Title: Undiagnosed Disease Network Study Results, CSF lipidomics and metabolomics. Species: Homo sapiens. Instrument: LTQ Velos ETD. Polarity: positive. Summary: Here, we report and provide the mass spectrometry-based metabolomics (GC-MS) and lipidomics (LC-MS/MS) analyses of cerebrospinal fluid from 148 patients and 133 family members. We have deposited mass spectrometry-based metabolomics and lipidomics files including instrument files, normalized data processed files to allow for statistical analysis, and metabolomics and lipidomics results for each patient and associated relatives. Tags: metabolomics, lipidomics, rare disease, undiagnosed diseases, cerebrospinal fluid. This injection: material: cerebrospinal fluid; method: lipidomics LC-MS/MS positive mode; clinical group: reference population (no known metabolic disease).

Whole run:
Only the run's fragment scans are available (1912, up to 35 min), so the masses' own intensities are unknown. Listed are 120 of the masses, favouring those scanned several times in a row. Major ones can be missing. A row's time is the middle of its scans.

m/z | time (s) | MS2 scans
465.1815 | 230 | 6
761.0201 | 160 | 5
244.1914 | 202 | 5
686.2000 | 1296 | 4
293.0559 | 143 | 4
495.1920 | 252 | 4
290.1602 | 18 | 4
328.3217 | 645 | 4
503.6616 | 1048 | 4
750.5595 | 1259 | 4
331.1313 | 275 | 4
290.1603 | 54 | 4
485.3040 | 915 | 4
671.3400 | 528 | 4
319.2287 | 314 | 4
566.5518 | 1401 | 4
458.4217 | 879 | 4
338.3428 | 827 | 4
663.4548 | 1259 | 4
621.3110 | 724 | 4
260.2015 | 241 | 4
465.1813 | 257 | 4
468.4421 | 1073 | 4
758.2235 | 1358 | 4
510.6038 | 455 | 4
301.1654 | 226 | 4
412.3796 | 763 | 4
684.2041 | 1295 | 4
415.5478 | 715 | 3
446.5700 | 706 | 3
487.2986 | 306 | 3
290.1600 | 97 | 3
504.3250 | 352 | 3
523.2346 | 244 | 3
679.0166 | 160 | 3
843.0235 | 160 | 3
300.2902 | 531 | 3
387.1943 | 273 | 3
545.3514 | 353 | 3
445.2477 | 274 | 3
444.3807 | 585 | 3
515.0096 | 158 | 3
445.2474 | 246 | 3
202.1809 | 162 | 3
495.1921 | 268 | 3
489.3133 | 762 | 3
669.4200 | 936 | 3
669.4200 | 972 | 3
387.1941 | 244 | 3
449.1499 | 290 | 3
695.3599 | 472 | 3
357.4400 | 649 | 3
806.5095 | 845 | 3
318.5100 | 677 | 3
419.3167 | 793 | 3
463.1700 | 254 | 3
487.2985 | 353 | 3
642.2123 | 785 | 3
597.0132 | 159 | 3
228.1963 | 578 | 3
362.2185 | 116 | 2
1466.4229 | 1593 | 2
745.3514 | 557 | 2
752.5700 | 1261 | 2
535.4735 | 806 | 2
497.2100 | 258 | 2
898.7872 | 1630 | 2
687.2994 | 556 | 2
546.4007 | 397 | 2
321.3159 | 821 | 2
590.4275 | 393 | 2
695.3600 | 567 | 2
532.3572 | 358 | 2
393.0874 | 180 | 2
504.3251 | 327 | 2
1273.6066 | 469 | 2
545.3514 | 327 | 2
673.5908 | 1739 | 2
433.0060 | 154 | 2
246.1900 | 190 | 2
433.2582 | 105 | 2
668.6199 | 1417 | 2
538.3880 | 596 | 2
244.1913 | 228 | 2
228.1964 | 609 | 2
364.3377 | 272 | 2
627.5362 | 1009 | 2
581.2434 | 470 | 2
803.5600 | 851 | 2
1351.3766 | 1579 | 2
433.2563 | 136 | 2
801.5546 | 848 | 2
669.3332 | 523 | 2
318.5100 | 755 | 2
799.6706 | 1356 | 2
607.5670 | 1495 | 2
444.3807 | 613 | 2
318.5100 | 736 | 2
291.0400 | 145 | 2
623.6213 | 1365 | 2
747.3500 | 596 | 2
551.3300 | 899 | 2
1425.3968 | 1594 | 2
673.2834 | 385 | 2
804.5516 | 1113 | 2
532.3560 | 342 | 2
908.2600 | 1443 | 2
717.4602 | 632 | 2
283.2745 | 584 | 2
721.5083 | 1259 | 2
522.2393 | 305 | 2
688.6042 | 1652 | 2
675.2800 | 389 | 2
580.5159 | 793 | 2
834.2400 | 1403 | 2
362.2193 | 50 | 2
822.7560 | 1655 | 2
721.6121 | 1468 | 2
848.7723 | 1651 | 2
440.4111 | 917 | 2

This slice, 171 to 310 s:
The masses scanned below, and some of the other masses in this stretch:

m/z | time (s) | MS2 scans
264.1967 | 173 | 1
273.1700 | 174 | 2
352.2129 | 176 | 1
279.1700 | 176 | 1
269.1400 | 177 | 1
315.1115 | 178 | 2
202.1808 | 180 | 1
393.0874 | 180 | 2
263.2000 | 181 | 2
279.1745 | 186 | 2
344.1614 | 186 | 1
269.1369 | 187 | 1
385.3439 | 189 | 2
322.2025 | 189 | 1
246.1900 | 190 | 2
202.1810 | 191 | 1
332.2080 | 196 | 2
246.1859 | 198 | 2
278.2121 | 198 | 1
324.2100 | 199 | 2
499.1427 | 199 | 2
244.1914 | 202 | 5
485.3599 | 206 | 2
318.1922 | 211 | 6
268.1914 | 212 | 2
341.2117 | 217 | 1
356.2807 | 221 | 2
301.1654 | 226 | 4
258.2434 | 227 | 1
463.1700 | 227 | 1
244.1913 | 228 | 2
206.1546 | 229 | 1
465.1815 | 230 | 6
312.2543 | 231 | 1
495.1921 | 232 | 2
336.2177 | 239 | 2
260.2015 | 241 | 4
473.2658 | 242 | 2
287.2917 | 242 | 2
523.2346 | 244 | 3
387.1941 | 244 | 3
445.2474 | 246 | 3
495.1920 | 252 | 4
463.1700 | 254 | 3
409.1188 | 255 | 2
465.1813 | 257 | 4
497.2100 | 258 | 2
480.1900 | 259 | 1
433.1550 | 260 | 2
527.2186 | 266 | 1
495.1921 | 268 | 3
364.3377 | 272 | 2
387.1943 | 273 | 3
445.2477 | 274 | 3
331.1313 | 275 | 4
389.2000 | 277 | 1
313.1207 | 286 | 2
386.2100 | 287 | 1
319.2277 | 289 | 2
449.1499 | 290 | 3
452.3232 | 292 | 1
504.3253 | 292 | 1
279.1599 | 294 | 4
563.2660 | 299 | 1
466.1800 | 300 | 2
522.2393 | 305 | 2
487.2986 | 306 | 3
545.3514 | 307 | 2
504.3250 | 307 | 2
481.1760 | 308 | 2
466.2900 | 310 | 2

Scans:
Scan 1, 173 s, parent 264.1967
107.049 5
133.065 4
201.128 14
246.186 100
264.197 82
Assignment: [M+H]+ of C16H25NO2, probably Desvenlafaxine, CN(C)CC(c1ccc(O)cc1)C1(O)CCCCC1. (p = 0.74). Class: Organooxygen compounds.
Peaks:
  107.049 C7H7O+
  201.128 C14H17O+
  246.186 C16H24NO+ (H2O lost)
  264.197 C16H26NO2+ (precursor)
Chance of each structure for C16H25NO2 [M+H]+:
  Desvenlafaxine, CN(C)CC(c1ccc(O)cc1)C1(O)CCCCC1 0.74
  none of these 0.26

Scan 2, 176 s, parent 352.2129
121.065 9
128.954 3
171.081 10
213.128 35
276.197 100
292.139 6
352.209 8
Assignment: Candidate ion formulas, none certain: C19H30NO5+ 0.45. By mass alone: 121.065 C8H9O+.

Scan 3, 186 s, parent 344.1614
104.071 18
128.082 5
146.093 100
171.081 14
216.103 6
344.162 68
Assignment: Likely formula C18H21N3O4 ([M+H]+, ion C18H22N3O4+). (p = 0.87).
Peaks:
  104.071 C4H10NO2+
  128.082 C5H10N3O+
  146.093 C5H12N3O2+
  171.081 C12H11O+
  216.103 C13H14NO2+
  344.162 C18H22N3O4+ (precursor)
Chance of each structure for C18H21N3O4 [M+H]+:
  COCc1ccc(C(=O)NNC(=O)CN2CCCc3ccccc32)o1 0.20
  none of these 0.80

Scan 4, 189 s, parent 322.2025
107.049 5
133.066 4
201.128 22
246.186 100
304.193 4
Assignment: Ion formula C18H28NO4+; adduct and structure open. (p = 0.97).
Peaks:
  107.049 C7H7O+
  133.066 C9H9O+
  201.128 C14H17O+
  246.186 C16H24NO+ (C2H4O3 lost)
  304.193 C18H26NO3+ (H2O lost)

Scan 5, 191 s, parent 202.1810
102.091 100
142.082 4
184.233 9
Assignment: Best ion formula, uncertain: C11H24NO2+. (p = 0.79).
Peaks:
  102.091 C5H12NO+
Chance of each structure for C11H23NO2 [M+H]+:
  4-Hydroxy-1-(2-hydroxyethyl)-2,2,6,6-tetramethylpiperidine, CC1(C)CC(O)CC(C)(C)N1CCO 0.14
  none of these 0.86

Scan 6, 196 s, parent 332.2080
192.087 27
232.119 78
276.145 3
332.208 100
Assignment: Candidate ion formulas, none certain: C16H30NO6+ 0.61. Assuming C16H30NO6+: fragments: 232.119 C10H18NO5+, 192.087 C7H14NO5+.

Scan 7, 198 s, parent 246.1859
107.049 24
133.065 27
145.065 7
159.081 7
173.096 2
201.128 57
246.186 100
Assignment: Ion formula C16H24NO+; adduct and structure open. (p = 0.99).
Peaks:
  107.049 C7H7O+
  133.065 C9H9O+
  145.065 C10H9O+
  159.081 C11H11O+ (C5H13N lost)
  201.128 C14H17O+ (C2H7N lost)
  246.186 C16H24NO+ (precursor)

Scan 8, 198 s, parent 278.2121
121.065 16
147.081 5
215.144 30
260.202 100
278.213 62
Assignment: Venlafaxine, COc1ccc(C(CN(C)C)C2(O)CCCCC2)cc1; C17H27NO2, [M+H]+. No standard was run. (p = 0.91).
Peaks:
  121.065 C8H9O+
  147.081 C10H11O+
  215.144 C15H19O+
  260.202 C17H26NO+ (H2O lost)
  278.213 C17H28NO2+ (precursor)
Chance of each structure for C17H27NO2 [M+H]+:
  Venlafaxine, COc1ccc(C(CN(C)C)C2(O)CCCCC2)cc1 0.91
  none of these 0.09

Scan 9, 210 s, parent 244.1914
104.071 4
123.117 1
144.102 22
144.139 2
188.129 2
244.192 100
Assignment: Likely formula C13H25NO3 ([M+H]+, ion C13H26NO3+). (p = 0.95). Class: Piperidines.
Peaks:
  104.071 C4H10NO2+
  144.102 C7H14NO2+
  144.139 C8H18NO+
  188.129 C9H18NO3+ (C4H8 lost)
  244.192 C13H26NO3+ (precursor)
Chance of each structure for C13H25NO3 [M+H]+:
  CC(=O)OCCN1C(C)(C)CC(O)CC1(C)C (in silico) 0.13
  CC1(C)CC(O)CC(C)(C)N1CCCC(=O)O 0.06
  none of these 0.81

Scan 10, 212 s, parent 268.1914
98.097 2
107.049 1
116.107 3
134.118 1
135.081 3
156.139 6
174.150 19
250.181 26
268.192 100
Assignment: Likely formula C15H25NO3 ([M+H]+, ion C15H26NO3+). (p = 0.99). Class: Phenol ethers.
Peaks:
  98.097 C6H12N+
  116.107 C6H14NO+
  135.081 C9H11O+
  156.139 C9H18NO+
  174.150 C9H20NO2+ (C6H6O lost)
  250.181 C15H24NO2+ (H2O lost)
  268.192 C15H26NO3+ (precursor)
Chance of each structure for C15H25NO3 [M+H]+:
  CC(O)CN(CC(C)O)CC(C)Oc1ccccc1 (in silico) 0.14
  CC(O)CN(CC(C)O)C(C)COc1ccccc1 (in silico) 0.05
  none of these 0.81

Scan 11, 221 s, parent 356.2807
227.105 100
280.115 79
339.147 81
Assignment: Best ion formula, uncertain: C20H38NO4+. Some main peaks are unassigned, so the spectrum may be mixed.

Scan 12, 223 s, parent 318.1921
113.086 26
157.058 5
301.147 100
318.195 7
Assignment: Ion formula C15H28NO6+; adduct and structure open. This scan alone may not settle the call. Some main peaks are unassigned, so the spectrum may be mixed.

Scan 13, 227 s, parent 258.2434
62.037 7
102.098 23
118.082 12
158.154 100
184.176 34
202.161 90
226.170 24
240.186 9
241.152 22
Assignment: Best ion formula, uncertain: C15H32NO2+.

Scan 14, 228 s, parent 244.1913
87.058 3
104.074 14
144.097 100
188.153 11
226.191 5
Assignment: Ion formula C13H26NO3+; adduct and structure open. This scan alone may not settle the call. Some main peaks are unassigned, so the spectrum may be mixed.

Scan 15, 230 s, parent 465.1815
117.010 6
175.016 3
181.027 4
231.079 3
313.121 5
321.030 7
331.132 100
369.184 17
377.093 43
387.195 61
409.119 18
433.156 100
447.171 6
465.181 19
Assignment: Candidate ion formulas, none certain: C20H35O8P2+ 0.73. If right, neutral C20H34O8P2, [M+H]+. Assuming C20H35O8P2+: fragment formulas: 447.171 C20H33O7P2+, 433.156 C19H31O7P2+, 409.119 C16H27O8P2+, 377.093 C15H23O7P2+, 369.184 C19H30O5P+, 321.030 C11H15O7P2+, 313.121 C15H22O5P+, 181.027 C5H10O5P+. Mass differences fit CH4O to 433.156, C4H8 to 409.119.

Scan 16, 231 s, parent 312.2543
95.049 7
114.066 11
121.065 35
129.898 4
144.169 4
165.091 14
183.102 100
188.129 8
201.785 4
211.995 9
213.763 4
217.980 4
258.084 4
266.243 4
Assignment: Tentatively NP-40, CC(C)(C)CC(C)(C)c1ccc(OCCOCCO)cc1 or a related isomer (C18H30O3, [M+NH4]+). (p = 0.51).
Peaks:
  95.049 C6H7O+
  121.065 C8H9O+
  165.091 C10H13O2+
  183.102 C10H15O3+
  188.129 C9H18NO3+
Chance of each structure for C18H30O3 [M+NH4]+:
  NP-40, CC(C)(C)CC(C)(C)c1ccc(OCCOCCO)cc1 0.43
  none of these 0.57

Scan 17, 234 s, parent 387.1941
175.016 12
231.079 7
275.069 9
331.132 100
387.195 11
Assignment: Candidate ion formulas, none certain: C19H32O6P+ 0.57; C24H28NaO3+ 0.08. Assuming C19H32O6P+: fragment formulas: 331.132 C15H24O6P+, 275.069 C11H16O6P+, 231.079 C10H16O4P+, 175.016 C6H8O4P+. Mass differences fit C4H8 to 331.132.

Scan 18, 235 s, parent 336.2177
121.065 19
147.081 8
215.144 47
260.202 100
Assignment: Ion formula C19H30NO4+; adduct and structure open. (p = 0.99). Class: Phenol ethers.
Peaks:
  121.065 C8H9O+
  147.081 C10H11O+
  215.144 C15H19O+
  260.202 C17H26NO+ (C2H4O3 lost)

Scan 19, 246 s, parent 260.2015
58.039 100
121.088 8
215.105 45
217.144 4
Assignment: Best ion formula, uncertain: C17H26NO+. Some main peaks are unassigned, so the spectrum may be mixed.

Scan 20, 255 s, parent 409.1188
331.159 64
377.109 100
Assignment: Reads as metal adduct ion. This scan alone may not settle the call. (p = 0.79)

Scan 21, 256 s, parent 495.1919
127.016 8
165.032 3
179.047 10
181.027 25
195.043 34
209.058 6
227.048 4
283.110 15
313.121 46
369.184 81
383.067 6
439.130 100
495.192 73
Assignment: Candidate ion formulas, none certain: C21H37O9P2+ 0.84. If right, neutral C21H36O9P2, [M+H]+. Assuming C21H37O9P2+: fragments: 439.130 C17H29O9P2+, 383.067 C13H21O9P2+, 369.184 C19H30O5P+, 313.121 C15H22O5P+, 283.110 C14H20O4P+, 227.048 C10H12O4P+, 209.058 C7H14O5P+, 195.043 C6H12O5P+, 181.027 C5H10O5P+, 179.047 C6H12O4P+, 127.016 C2H8O4P+. Mass differences fit C4H8 to 439.130.

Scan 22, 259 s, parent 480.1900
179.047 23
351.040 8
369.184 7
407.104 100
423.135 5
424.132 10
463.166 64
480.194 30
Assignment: No confident match or formula.

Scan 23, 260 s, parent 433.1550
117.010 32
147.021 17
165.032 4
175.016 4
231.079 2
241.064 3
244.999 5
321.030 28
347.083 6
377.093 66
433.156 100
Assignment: Best ion formula, uncertain: C19H31O7P2+. (p = 0.54).
Peaks:
  147.021 C5H8O3P+
  165.032 C5H10O4P+
  175.016 C6H8O4P+
  244.999 C5H11O7P2+
  321.030 C11H15O7P2+
  347.083 C14H21O6P2+ (C5H10O lost)
  377.093 C15H23O7P2+ (C4H8 lost)
  433.156 C19H31O7P2+ (precursor)
Chance of each structure for C19H30O7P2 [M+H]+:
  CC(C)(C)c1ccc(OP2(=O)OCC3(COP(=O)(O)C3)CO2)c(C(C)(C)C)c1 (in silico) 0.16
  none of these 0.84

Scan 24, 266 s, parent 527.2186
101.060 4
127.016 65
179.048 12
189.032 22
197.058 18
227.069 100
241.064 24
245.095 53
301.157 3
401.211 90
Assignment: Likely formula C22H40O10P2 ([M+H]+, ion C22H41O10P2+). (p = 0.81).
Peaks:
  127.016 C2H8O4P+
  179.048 C6H12O4P+
  189.032 C7H10O4P+
  197.058 C6H14O5P+
  227.069 C7H16O6P+
  241.064 C11H14O4P+
  245.095 C11H18O4P+
  401.211 C20H34O6P+
Chance of each structure for C22H40O10P2 [M+H]+:
  COP(=O)(OC)OCC(CO)(CO)COP(=O)(OC)Oc1ccc(C(C)(C)C)cc1C(C)(C)C (in silico) 0.14
  none of these 0.86

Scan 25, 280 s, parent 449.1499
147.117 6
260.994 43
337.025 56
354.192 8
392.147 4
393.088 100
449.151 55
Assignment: Candidate ion formulas, none certain: C19H31O8P2+ 0.65. If right, neutral C19H30O8P2, [M+H]+. Assuming C19H31O8P2+: assigned product ions: 393.088 C15H23O8P2+, 337.025 C11H15O8P2+, 260.994 C5H11O8P2+, 147.117 C11H15+. Mass differences fit C4H8 to 393.088.

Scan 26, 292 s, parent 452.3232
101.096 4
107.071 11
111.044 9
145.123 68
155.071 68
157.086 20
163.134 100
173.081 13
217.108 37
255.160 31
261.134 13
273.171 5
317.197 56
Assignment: [M+NH4]+ of C22H42O8, probably Bis[2-(2-butoxyethoxy)ethyl] hexandioate, CCCCOCCOCCOC(=O)CCCCC(=O)OCCOCCOCCCC. (p = 0.72).
Peaks:
  107.071 C4H11O3+
  111.044 C6H7O2+
  145.123 C8H17O2+ (piece *CCOCCOCCCC)
  155.071 C8H11O3+
  157.086 C8H13O3+
  163.134 C8H19O3+ (piece *OCCOCCOCCCC)
  173.081 C8H13O4+
  217.108 C10H17O5+
Chance of each structure for C22H42O8 [M+NH4]+:
  Bis[2-(2-butoxyethoxy)ethyl] hexandioate, CCCCOCCOCCOC(=O)CCCCC(=O)OCCOCCOCCCC 0.72
  bis[2-[2-(2-methylpropoxy)ethoxy]ethyl] hexanedioate, CC(C)COCCOCCOC(=O)CCCCC(=O)OCCOCCOCC(C)C 0.07
  bis[2-(2-butoxyethoxy)ethyl] 3-methylpentanedioate, CCCCOCCOCCOC(=O)CC(C)CC(=O)OCCOCCOCCCC 0.03
  none of these 0.18

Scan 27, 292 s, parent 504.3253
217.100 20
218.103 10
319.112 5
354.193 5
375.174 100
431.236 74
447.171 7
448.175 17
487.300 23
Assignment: Best ion formula, uncertain: C29H47NO4P+. (p = 0.59).
Peaks:
  217.100 C10H18O3P+
  319.112 C17H20O4P+
  375.174 C21H28O4P+
  431.236 C25H36O4P+ (C4H11N lost)
  487.300 C29H44O4P+ (NH3 lost)
Chance of each structure for C29H43O4P [M+NH4]+:
  CC(C)(C)c1cc2c(c(C(C)(C)C)c1)OP(=O)(O)Oc1c(cc(C(C)(C)C)cc1C(C)(C)C)C2 0.47
  none of these 0.53

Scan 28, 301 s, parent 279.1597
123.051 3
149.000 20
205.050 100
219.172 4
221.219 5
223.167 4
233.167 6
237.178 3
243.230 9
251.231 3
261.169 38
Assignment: Best ion formula, uncertain: C16H23O4+. Some main peaks are unassigned, so the spectrum may be mixed.

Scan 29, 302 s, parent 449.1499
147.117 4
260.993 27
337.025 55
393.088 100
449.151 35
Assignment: Candidate ion formulas, none certain: C19H31O8P2+ 0.47; C24H27NaO5P+ 0.10. Mass differences fit C4H8 to 393.088.

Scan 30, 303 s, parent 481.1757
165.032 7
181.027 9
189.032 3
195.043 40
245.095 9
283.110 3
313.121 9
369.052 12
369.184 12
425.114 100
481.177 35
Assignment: Candidate ion formulas, none certain: C20H35O9P2+ 0.46; C25H31NaO6P+ 0.22. Mass differences fit C4H8 to 425.114.

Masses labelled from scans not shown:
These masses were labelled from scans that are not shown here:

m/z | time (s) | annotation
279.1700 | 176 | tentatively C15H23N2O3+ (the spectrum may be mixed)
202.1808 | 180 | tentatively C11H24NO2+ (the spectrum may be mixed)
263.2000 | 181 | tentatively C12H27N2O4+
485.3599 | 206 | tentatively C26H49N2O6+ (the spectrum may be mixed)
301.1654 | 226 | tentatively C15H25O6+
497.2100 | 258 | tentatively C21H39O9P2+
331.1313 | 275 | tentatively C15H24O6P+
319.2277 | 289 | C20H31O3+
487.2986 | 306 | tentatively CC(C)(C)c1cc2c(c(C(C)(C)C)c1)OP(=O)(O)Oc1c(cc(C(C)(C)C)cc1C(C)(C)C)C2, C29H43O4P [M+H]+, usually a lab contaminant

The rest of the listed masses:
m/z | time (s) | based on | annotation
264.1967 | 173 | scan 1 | likely Desvenlafaxine, C16H25NO2 [M+H]+
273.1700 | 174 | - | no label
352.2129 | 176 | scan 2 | no label
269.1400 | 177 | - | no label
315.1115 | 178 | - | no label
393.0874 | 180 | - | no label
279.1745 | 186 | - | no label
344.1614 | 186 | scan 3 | probably C18H21N3O4 [M+H]+
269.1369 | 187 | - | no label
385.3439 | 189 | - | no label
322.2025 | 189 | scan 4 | C18H28NO4+
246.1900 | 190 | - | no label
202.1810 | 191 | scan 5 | tentatively C11H24NO2+
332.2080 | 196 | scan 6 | no label
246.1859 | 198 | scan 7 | C16H24NO+
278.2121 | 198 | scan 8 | Venlafaxine, C17H27NO2 [M+H]+
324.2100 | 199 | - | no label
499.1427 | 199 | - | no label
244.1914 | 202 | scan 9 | probably C13H25NO3 [M+H]+
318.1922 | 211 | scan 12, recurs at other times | probably C15H28NO6+ (the spectrum may be mixed) (perhaps background, or a peak's tail)
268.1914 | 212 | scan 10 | probably C15H25NO3 [M+H]+
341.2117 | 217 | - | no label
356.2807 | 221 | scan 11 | tentatively C20H38NO4+ (the spectrum may be mixed)
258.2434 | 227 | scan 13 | tentatively C15H32NO2+
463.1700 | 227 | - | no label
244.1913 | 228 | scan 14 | probably C13H26NO3+ (the spectrum may be mixed)
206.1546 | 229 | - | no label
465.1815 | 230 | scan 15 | no label
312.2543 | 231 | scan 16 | tentatively NP-40 or an isomer, C18H30O3 [M+NH4]+, usually a lab contaminant
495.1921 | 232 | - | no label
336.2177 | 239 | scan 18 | C19H30NO4+
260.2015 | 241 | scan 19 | tentatively C17H26NO+ (the spectrum may be mixed)
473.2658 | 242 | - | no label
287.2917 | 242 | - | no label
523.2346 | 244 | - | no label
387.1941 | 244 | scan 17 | no label
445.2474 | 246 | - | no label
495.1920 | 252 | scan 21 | no label
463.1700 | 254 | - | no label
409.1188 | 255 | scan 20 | probably a metal adduct ion
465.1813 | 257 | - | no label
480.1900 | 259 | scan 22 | no label
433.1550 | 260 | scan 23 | tentatively C19H31O7P2+
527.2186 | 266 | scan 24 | probably C22H40O10P2 [M+H]+
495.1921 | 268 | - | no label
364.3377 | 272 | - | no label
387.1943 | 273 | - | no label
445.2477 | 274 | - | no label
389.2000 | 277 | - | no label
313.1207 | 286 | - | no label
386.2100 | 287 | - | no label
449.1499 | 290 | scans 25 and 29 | no label
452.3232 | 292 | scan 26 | likely Bis[2-(2-butoxyethoxy)ethyl] hexandioate, C22H42O8 [M+NH4]+, usually a lab contaminant
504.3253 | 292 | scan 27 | tentatively C29H47NO4P+
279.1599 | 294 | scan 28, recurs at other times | tentatively C16H23O4+ (the spectrum may be mixed) (perhaps background, or a peak's tail)
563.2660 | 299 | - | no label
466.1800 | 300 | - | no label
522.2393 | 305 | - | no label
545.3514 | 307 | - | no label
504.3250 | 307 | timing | probably [M+NH4]+ of the molecule that gives 487.2986 (C29H43O4P), usually a lab contaminant
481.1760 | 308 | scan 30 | no label
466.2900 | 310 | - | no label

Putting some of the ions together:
- At 306 s, 2 masses probably come from one molecule, tentatively CC(C)(C)c1cc2c(c(C(C)(C)C)c1)OP(=O)(O)Oc1c(cc(C(C)(C)C)cc1C(C)(C)C)C2 (C29H43O4P), usually a lab contaminant: 487.2986 [M+H]+ and 504.3250 [M+NH4]+.